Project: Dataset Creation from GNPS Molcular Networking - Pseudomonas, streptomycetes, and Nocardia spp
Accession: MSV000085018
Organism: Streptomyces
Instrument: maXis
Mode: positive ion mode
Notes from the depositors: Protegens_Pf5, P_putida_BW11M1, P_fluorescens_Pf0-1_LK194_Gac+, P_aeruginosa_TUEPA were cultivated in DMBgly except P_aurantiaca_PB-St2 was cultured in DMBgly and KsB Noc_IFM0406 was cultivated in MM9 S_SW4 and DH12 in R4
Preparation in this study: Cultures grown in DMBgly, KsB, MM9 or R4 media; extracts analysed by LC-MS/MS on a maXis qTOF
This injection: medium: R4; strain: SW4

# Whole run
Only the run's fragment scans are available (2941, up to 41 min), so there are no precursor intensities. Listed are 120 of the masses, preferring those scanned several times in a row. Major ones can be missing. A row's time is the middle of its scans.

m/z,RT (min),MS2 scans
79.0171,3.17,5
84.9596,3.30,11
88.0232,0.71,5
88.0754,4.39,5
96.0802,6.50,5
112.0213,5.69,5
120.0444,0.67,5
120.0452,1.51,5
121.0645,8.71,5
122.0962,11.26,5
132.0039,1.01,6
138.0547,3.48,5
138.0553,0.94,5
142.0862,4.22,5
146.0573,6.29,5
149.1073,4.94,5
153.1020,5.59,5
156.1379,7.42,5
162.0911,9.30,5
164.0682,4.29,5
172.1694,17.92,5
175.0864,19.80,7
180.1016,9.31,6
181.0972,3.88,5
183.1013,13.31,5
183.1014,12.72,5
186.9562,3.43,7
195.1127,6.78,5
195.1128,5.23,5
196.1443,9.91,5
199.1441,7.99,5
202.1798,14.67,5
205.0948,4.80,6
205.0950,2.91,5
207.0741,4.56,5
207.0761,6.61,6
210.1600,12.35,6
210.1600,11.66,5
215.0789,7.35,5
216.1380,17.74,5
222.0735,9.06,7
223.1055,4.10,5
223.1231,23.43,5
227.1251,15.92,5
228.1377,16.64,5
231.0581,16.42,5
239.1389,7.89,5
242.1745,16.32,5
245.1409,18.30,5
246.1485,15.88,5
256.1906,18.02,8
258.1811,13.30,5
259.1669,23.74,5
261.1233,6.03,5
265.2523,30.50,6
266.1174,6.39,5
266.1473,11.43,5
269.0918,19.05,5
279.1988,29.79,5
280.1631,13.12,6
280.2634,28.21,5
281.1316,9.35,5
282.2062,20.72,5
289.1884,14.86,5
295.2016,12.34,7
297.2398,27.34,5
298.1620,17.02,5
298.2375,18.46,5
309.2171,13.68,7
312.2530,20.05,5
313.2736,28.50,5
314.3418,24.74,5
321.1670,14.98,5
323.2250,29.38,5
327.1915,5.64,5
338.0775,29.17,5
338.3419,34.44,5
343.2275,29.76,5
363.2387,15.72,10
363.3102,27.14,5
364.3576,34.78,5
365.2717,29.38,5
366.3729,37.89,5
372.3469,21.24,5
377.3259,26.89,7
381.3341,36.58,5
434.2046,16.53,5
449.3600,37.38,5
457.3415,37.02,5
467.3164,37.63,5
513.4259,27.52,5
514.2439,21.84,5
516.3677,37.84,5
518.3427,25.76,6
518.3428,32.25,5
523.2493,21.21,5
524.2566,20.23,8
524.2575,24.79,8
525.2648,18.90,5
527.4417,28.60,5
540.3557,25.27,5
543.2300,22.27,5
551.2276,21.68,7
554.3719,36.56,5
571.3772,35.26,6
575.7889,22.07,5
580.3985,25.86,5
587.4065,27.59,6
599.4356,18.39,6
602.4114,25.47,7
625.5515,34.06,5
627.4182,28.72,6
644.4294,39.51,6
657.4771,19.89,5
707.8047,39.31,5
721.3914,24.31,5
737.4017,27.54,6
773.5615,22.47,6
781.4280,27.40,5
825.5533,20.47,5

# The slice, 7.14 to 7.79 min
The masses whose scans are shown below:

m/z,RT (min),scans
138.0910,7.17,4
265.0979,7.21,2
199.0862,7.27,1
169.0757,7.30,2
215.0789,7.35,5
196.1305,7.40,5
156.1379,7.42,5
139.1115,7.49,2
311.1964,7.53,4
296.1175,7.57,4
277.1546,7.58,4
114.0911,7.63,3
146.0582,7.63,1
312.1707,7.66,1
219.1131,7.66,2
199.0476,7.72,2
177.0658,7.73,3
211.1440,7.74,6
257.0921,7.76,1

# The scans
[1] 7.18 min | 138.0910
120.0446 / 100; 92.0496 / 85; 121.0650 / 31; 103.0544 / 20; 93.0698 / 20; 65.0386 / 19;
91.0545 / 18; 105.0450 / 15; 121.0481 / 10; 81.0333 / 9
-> Composition C8H12NO+; not identified further.
Peak assignments:
65.0386: C5H5+ loss of C3H7NO
81.0333: C5H5O+ loss of C3H7N
91.0545: C7H7+ loss of CH5NO
92.0496: C6H6N+ loss of C2H6O
93.0698: C7H9+ loss of CH3NO
103.0544: C8H7+ loss of H2O + NH3
121.0650: C8H9O+ loss of NH3

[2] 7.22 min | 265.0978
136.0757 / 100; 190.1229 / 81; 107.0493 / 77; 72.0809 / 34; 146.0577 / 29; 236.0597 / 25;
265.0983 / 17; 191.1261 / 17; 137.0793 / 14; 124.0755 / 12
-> Fragments with one fitting formula: 124.0755 C7H10NO+, 107.0493 C7H7O+, 72.0809 C4H10N+.

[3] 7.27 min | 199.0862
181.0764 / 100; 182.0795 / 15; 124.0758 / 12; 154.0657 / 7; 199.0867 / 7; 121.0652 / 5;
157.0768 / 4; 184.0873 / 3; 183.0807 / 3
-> Ion C12H11N2O+, likely [M+H]+ of C12H10N2O; structure open.
Peak assignments:
121.0652: C8H9O+ loss of C4H2N2
154.0657: C11H8N+ loss of CH3NO
181.0764: C12H9N2+ loss of H2O
199.0867: C12H11N2O+ precursor

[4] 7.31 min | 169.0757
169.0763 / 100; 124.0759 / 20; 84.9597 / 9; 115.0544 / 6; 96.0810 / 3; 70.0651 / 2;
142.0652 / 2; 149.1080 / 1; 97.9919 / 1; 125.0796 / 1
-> Ion formula probably C11H9N2+. This scan alone may not settle the call.

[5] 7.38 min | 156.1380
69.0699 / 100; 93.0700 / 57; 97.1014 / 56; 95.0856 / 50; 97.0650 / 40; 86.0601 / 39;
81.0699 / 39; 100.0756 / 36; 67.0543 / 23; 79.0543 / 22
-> Composition C9H18NO+; not identified further.
Peak assignments:
67.0543: C5H7+ loss of C4H11NO
69.0699: C5H9+ loss of C4H9NO
79.0543: C6H7+
81.0699: C6H9+ loss of C3H9NO
86.0601: C4H8NO+ loss of C5H10
93.0700: C7H9+
95.0856: C7H11+ loss of C2H7NO
97.0650: C6H9O+ loss of C3H9N
97.1014: C7H13+ loss of C2H5NO
100.0756: C5H10NO+ loss of C4H8

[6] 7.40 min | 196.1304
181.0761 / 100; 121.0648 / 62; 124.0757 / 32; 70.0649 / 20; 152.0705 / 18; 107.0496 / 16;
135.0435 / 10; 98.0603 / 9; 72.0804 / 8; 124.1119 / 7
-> Fragments with one fitting formula: 124.1119 C8H14N+, 124.0757 C7H10NO+, 72.0804 C4H10N+, 70.0649 C4H8N+.

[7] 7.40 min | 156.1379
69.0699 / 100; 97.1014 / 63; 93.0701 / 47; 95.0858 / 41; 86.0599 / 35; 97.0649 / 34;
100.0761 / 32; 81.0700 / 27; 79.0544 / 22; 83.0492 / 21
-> Composition C9H18NO+; not identified further.
Peak assignments:
69.0699: C5H9+ loss of C4H9NO
79.0544: C6H7+
81.0700: C6H9+ loss of C3H9NO
83.0492: C5H7O+ loss of C4H11N
86.0599: C4H8NO+ loss of C5H10
93.0701: C7H9+
95.0858: C7H11+ loss of C2H7NO
97.0649: C6H9O+ loss of C3H9N
97.1014: C7H13+ loss of C2H5NO
100.0761: C5H10NO+ loss of C4H8

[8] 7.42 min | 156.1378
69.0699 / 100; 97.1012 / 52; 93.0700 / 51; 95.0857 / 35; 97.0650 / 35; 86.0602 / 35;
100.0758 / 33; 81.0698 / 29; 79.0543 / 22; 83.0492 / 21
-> Composition C9H18NO+; not identified further.
Peak assignments:
69.0699: C5H9+ loss of C4H9NO
79.0543: C6H7+
81.0698: C6H9+ loss of C3H9NO
83.0492: C5H7O+ loss of C4H11N
86.0602: C4H8NO+ loss of C5H10
93.0700: C7H9+
95.0857: C7H11+ loss of C2H7NO
97.0650: C6H9O+ loss of C3H9N
97.1012: C7H13+ loss of C2H5NO
100.0758: C5H10NO+ loss of C4H8

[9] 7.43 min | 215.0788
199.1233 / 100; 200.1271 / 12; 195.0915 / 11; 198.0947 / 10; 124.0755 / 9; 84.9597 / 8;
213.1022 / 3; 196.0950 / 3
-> Composition C10H12N2NaO2+; not identified further. This ion alone may not settle the call. Some main peaks are unassigned, so the spectrum may be mixed.

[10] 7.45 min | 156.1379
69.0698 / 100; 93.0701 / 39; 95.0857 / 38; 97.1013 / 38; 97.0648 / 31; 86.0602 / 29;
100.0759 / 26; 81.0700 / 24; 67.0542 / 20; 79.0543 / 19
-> Composition C9H18NO+; not identified further.
Peak assignments:
67.0542: C5H7+ loss of C4H11NO
69.0698: C5H9+ loss of C4H9NO
79.0543: C6H7+
81.0700: C6H9+ loss of C3H9NO
86.0602: C4H8NO+ loss of C5H10
93.0701: C7H9+
95.0857: C7H11+ loss of C2H7NO
97.0648: C6H9O+ loss of C3H9N
97.1013: C7H13+ loss of C2H5NO
100.0759: C5H10NO+ loss of C4H8

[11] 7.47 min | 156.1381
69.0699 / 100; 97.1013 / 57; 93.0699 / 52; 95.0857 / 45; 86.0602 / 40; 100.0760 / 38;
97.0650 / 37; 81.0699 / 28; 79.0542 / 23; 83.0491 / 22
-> Composition C9H18NO+; not identified further.
Peak assignments:
69.0699: C5H9+ loss of C4H9NO
79.0542: C6H7+
81.0699: C6H9+ loss of C3H9NO
83.0491: C5H7O+ loss of C4H11N
86.0602: C4H8NO+ loss of C5H10
93.0699: C7H9+
95.0857: C7H11+ loss of C2H7NO
97.0650: C6H9O+ loss of C3H9N
97.1013: C7H13+ loss of C2H5NO
100.0760: C5H10NO+ loss of C4H8

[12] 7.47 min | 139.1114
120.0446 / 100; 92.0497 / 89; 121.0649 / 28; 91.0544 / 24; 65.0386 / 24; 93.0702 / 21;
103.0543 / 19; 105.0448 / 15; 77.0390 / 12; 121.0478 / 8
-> Ion C9H15O+, likely [M+H]+ of C9H14O; structure open. Some main peaks are unassigned, so the spectrum may be mixed.

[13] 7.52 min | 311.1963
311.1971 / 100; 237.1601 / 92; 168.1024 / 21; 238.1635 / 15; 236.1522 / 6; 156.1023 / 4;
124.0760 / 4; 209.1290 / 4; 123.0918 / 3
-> Ion C16H27N2O4+, likely [M+H]+ of C16H26N2O4; structure open.
Peak assignments:
124.0760: C7H10NO+
156.1023: C8H14NO2+
168.1024: C9H14NO2+
209.1290: C11H17N2O2+
237.1601: C13H21N2O2+ loss of C3H6O2
311.1971: C16H27N2O4+ precursor

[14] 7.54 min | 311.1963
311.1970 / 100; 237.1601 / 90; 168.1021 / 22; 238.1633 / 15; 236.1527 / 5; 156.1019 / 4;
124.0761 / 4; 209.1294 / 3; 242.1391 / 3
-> Ion C16H27N2O4+, likely [M+H]+ of C16H26N2O4; structure open.
Peak assignments:
124.0761: C7H10NO+
156.1019: C8H14NO2+
168.1021: C9H14NO2+
237.1601: C13H21N2O2+ loss of C3H6O2
311.1970: C16H27N2O4+ precursor

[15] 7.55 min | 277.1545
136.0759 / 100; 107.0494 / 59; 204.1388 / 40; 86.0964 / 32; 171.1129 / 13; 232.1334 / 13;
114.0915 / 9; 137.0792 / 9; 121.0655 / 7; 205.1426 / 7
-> C15H20N2O3, seen as [M+H]+. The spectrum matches Cyclo(Tyr-Leu), CC(C)CC1NC(=O)C(Cc2ccc(O)cc2)NC1=O (MSI level 2). A positional isomer or stereoisomer could give the same spectrum. (Organic acids and derivatives / Carboxylic acids and derivatives).
Peak assignments:
86.0964: C5H12N+
107.0494: C7H7O+
114.0915: C6H12NO+
121.0655: C8H9O+
136.0759: C8H10NO+
171.1129: C8H15N2O2+
204.1388: C13H18NO+ loss of C2H3NO2
232.1334: C14H18NO2+ loss of CH3NO

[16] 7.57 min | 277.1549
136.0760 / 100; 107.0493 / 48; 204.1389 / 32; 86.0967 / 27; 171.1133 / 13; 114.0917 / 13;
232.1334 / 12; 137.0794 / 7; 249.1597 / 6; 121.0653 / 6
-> Putatively Cyclo(Tyr-Leu) (C15H20N2O3, [M+H]+): CC(C)CC1NC(=O)C(Cc2ccc(O)cc2)NC1=O Regioisomers cannot be ruled out by MS2. Class: Carboxylic acids and derivatives.
Peak assignments:
86.0967: C5H12N+
107.0493: C7H7O+
114.0917: C6H12NO+
121.0653: C8H9O+
136.0760: C8H10NO+
171.1133: C8H15N2O2+
204.1389: C13H18NO+ loss of C2H3NO2
232.1334: C14H18NO2+ loss of CH3NO
249.1597: C14H21N2O2+ loss of CO

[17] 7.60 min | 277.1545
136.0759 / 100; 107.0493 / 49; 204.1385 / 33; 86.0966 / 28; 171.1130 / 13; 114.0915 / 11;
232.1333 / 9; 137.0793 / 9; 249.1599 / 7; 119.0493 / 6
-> Neutral formula C15H20N2O3 ([M+H]+); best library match Cyclo(Tyr-Leu), SMILES CC(C)CC1NC(=O)C(Cc2ccc(O)cc2)NC1=O. Regioisomers cannot be ruled out by MS2. (Organic acids and derivatives > Carboxylic acids and derivatives).
Peak assignments:
86.0966: C5H12N+
107.0493: C7H7O+
114.0915: C6H12NO+
119.0493: C8H7O+
136.0759: C8H10NO+
171.1130: C8H15N2O2+
204.1385: C13H18NO+ loss of C2H3NO2
232.1333: C14H18NO2+ loss of CH3NO
249.1599: C14H21N2O2+ loss of CO

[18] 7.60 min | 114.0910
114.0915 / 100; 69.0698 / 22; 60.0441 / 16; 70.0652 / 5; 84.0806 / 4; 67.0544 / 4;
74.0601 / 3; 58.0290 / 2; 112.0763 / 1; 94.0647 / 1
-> Composition C6H12NO+; not identified further. Class: Piperidines.
Peak assignments:
58.0290: C2H4NO+ loss of C4H8
60.0441: C2H6NO+ loss of C4H6
67.0544: C5H7+ loss of CH5NO
69.0698: C5H9+ loss of CH3NO
70.0652: C4H8N+ loss of C2H4O
74.0601: C3H8NO+ loss of C3H4
84.0806: C5H10N+ loss of CH2O
114.0915: C6H12NO+ precursor

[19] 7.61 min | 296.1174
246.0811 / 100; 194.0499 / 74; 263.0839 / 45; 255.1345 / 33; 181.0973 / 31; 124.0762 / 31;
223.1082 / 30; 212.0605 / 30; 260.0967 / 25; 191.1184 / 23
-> Likely metal adduct ion.

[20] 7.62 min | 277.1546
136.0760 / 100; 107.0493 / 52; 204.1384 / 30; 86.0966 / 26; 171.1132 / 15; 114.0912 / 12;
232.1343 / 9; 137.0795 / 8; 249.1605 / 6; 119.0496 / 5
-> Level 2: Cyclo(Tyr-Leu) | C15H20N2O3 | [M+H]+ | CC(C)CC1NC(=O)C(Cc2ccc(O)cc2)NC1=O Isomers are not excluded. Belongs to Carboxylic acids and derivatives.
Peak assignments:
86.0966: C5H12N+
107.0493: C7H7O+
114.0912: C6H12NO+
119.0496: C8H7O+
136.0760: C8H10NO+
171.1132: C8H15N2O2+
204.1384: C13H18NO+ loss of C2H3NO2
232.1343: C14H18NO2+ loss of CH3NO
249.1605: C14H21N2O2+ loss of CO

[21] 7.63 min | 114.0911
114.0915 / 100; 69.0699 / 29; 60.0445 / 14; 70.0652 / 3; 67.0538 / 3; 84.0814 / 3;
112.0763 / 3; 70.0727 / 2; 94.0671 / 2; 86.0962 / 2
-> Composition C6H12NO+; not identified further. Possibly formed in the source.
Peak assignments:
60.0445: C2H6NO+ loss of C4H6
67.0538: C5H7+ loss of CH5NO
69.0699: C5H9+ loss of CH3NO
70.0652: C4H8N+ loss of C2H4O
84.0814: C5H10N+ loss of CH2O
86.0962: C5H12N+ loss of CO
114.0915: C6H12NO+ precursor

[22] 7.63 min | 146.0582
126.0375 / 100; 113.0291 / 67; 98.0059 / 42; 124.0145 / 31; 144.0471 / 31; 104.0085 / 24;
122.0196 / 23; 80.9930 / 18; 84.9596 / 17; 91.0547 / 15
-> Ion formula probably C9H8NO+. Some main peaks are unassigned, so the spectrum may be mixed.

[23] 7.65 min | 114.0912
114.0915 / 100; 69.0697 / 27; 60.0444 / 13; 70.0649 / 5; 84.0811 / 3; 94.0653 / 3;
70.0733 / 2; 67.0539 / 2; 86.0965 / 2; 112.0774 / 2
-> Composition C6H12NO+; not identified further. Possibly formed in the source.
Peak assignments:
60.0444: C2H6NO+ loss of C4H6
67.0539: C5H7+ loss of CH5NO
69.0697: C5H9+ loss of CH3NO
70.0649: C4H8N+ loss of C2H4O
84.0811: C5H10N+ loss of CH2O
86.0965: C5H12N+ loss of CO
114.0915: C6H12NO+ precursor

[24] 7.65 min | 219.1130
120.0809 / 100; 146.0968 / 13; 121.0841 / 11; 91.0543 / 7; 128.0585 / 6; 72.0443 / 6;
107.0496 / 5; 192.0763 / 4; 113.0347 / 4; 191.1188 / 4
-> Ion C12H15N2O2+, likely [M+H]+ of C12H14N2O2; structure open. Class: Carboxylic acids and derivatives.
Chance of each structure for C12H14N2O2 [M+H]+:
Cyclo(L-Phe-Ala), CC1NC(=O)C(Cc2ccccc2)NC1=O 45%
not listed 55%
Peak assignments:
72.0443: C3H6NO+
91.0543: C7H7+
107.0496: C7H7O+
120.0809: C8H10N+ loss of C4H5NO2
146.0968: C10H12N+ loss of C2H3NO2

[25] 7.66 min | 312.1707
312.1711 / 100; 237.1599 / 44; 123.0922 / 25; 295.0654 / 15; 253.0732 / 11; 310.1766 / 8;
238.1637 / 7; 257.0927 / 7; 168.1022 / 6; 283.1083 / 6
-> Ion formula probably C18H22N3O2+.

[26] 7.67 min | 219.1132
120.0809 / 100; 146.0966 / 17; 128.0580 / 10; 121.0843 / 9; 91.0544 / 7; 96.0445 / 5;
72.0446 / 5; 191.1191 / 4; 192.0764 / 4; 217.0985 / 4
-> Ion C12H15N2O2+, likely [M+H]+ of C12H14N2O2; structure open. Class: Carboxylic acids and derivatives.
Chance of each structure for C12H14N2O2 [M+H]+:
Cyclo(L-Phe-Ala), CC1NC(=O)C(Cc2ccccc2)NC1=O 45%
not listed 55%
Peak assignments:
72.0446: C3H6NO+
91.0544: C7H7+
96.0445: C5H6NO+
120.0809: C8H10N+ loss of C4H5NO2
146.0966: C10H12N+ loss of C2H3NO2

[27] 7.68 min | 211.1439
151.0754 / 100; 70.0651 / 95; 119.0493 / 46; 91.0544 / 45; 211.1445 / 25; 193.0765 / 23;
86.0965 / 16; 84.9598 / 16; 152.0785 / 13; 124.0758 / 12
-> [M+H]+ of C11H18N2O2; a weak lead is Cyclo(proline-leucine), CC(C)CC1NC(=O)C2CCCN2C1=O or something close to it. Class: Carboxylic acids and derivatives.
Chance of each structure for C11H18N2O2 [M+H]+:
Cyclo(proline-leucine), CC(C)CC1NC(=O)C2CCCN2C1=O 19%
not listed 81%
Peak assignments:
70.0651: C4H8N+
86.0965: C5H12N+
91.0544: C7H7+
119.0493: C8H7O+
124.0758: C7H10NO+ loss of C4H9NO
151.0754: C9H11O2+ loss of C2H8N2
211.1445: C11H19N2O2+ precursor

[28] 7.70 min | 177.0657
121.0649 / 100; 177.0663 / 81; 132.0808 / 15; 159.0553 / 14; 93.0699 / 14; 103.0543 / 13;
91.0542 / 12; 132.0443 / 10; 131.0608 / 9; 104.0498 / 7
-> Ion C9H9N2O2+, likely [M+H]+ of C9H8N2O2; structure open.
Peak assignments:
91.0542: C7H7+ loss of C2H2N2O2
93.0699: C7H9+ loss of C2N2O2
103.0543: C8H7+ loss of CH2N2O2
104.0498: C7H6N+ loss of C2H3NO2
121.0649: C8H9O+ loss of CN2O
131.0608: C8H7N2+ loss of CH2O2
132.0443: C8H6NO+ loss of CH3NO
159.0553: C9H7N2O+ loss of H2O
177.0663: C9H9N2O2+ precursor

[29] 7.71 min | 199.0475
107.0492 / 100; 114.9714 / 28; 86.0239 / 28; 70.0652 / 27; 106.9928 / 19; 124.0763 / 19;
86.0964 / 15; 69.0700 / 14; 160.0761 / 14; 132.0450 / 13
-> Appears at about the same time as scan 28, and the two masses fit one molecule, C9H8N2O2, as [M+H]+ there and [M+Na]+ here. That would make the ion C9H8N2NaO2+.

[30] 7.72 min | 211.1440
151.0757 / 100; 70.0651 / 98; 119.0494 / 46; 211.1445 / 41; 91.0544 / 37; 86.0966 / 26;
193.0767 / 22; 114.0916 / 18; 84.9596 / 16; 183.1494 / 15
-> Composition C11H19N2O2+; not identified further. Class: Carboxylic acids and derivatives.
Peak assignments:
70.0651: C4H8N+
86.0966: C5H12N+
91.0544: C7H7+
114.0916: C6H12NO+ loss of C5H7NO
119.0494: C8H7O+
151.0757: C9H11O2+ loss of C2H8N2
183.1494: C10H19N2O+ loss of CO
211.1445: C11H19N2O2+ precursor

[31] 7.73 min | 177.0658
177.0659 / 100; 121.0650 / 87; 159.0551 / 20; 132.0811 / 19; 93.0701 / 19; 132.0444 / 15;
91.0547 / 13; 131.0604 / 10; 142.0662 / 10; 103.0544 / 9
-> Ion C9H9N2O2+, likely [M+H]+ of C9H8N2O2; structure open.
Peak assignments:
91.0547: C7H7+ loss of C2H2N2O2
93.0701: C7H9+ loss of C2N2O2
103.0544: C8H7+ loss of CH2N2O2
121.0650: C8H9O+ loss of CN2O
131.0604: C8H7N2+ loss of CH2O2
132.0444: C8H6NO+ loss of CH3NO
159.0551: C9H7N2O+ loss of H2O
177.0659: C9H9N2O2+ precursor

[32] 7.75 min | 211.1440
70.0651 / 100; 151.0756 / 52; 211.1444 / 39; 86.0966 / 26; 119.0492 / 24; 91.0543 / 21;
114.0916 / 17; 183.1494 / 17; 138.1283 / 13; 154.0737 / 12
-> Composition C11H19N2O2+; not identified further. Class: Carboxylic acids and derivatives.
Peak assignments:
70.0651: C4H8N+
86.0966: C5H12N+
91.0543: C7H7+
114.0916: C6H12NO+ loss of C5H7NO
119.0492: C8H7O+
138.1283: C9H16N+ loss of C2H3NO2
151.0756: C9H11O2+ loss of C2H8N2
154.0737: C7H10N2O2+•
183.1494: C10H19N2O+ loss of CO
211.1444: C11H19N2O2+ precursor

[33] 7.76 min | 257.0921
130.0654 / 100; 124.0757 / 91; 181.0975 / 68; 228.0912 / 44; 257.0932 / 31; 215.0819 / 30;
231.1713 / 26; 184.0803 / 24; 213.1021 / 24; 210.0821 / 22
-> Ion C14H13N2O3+, likely [M+H]+ of C14H12N2O3; structure open.

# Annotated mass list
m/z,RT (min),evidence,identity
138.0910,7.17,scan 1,C8H12NO+
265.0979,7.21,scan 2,unlabelled
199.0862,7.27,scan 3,probably C12H10N2O [M+H]+
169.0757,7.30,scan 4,tentatively C11H9N2+
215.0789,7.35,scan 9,probably C10H12N2NaO2+ (the spectrum may be mixed)
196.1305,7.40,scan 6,unlabelled
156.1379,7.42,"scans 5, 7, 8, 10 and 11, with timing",probably [M+NH4]+ of the molecule that gives 139.1115 (C9H14O)
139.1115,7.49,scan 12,probably C9H14O [M+H]+ (the spectrum may be mixed)
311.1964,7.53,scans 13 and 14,probably C16H26N2O4 [M+H]+
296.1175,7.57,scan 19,probably a metal adduct ion
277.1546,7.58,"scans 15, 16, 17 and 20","putatively Cyclo(Tyr-Leu) or an isomer, C15H20N2O3 [M+H]+"
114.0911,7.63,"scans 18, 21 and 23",C6H12NO+
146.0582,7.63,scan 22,tentatively C9H8NO+ (the spectrum may be mixed)
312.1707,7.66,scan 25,tentatively C18H22N3O2+
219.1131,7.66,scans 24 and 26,probably C12H14N2O2 [M+H]+
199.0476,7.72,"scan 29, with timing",probably [M+Na]+ of the molecule that gives 177.0658 (C9H8N2O2)
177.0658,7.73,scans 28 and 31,probably C9H8N2O2 [M+H]+
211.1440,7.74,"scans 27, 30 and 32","tentatively Cyclo(proline-leucine) or an isomer, C11H18N2O2 [M+H]+"
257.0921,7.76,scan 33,probably C14H12N2O3 [M+H]+

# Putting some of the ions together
- At 7.49 min, 2 masses probably come from one molecule, C9H14O: 139.1115 [M+H]+ and 156.1379 [M+NH4]+.
- At 7.73 min, 2 masses probably come from one molecule, C9H8N2O2: 177.0658 [M+H]+ and 199.0476 [M+Na]+.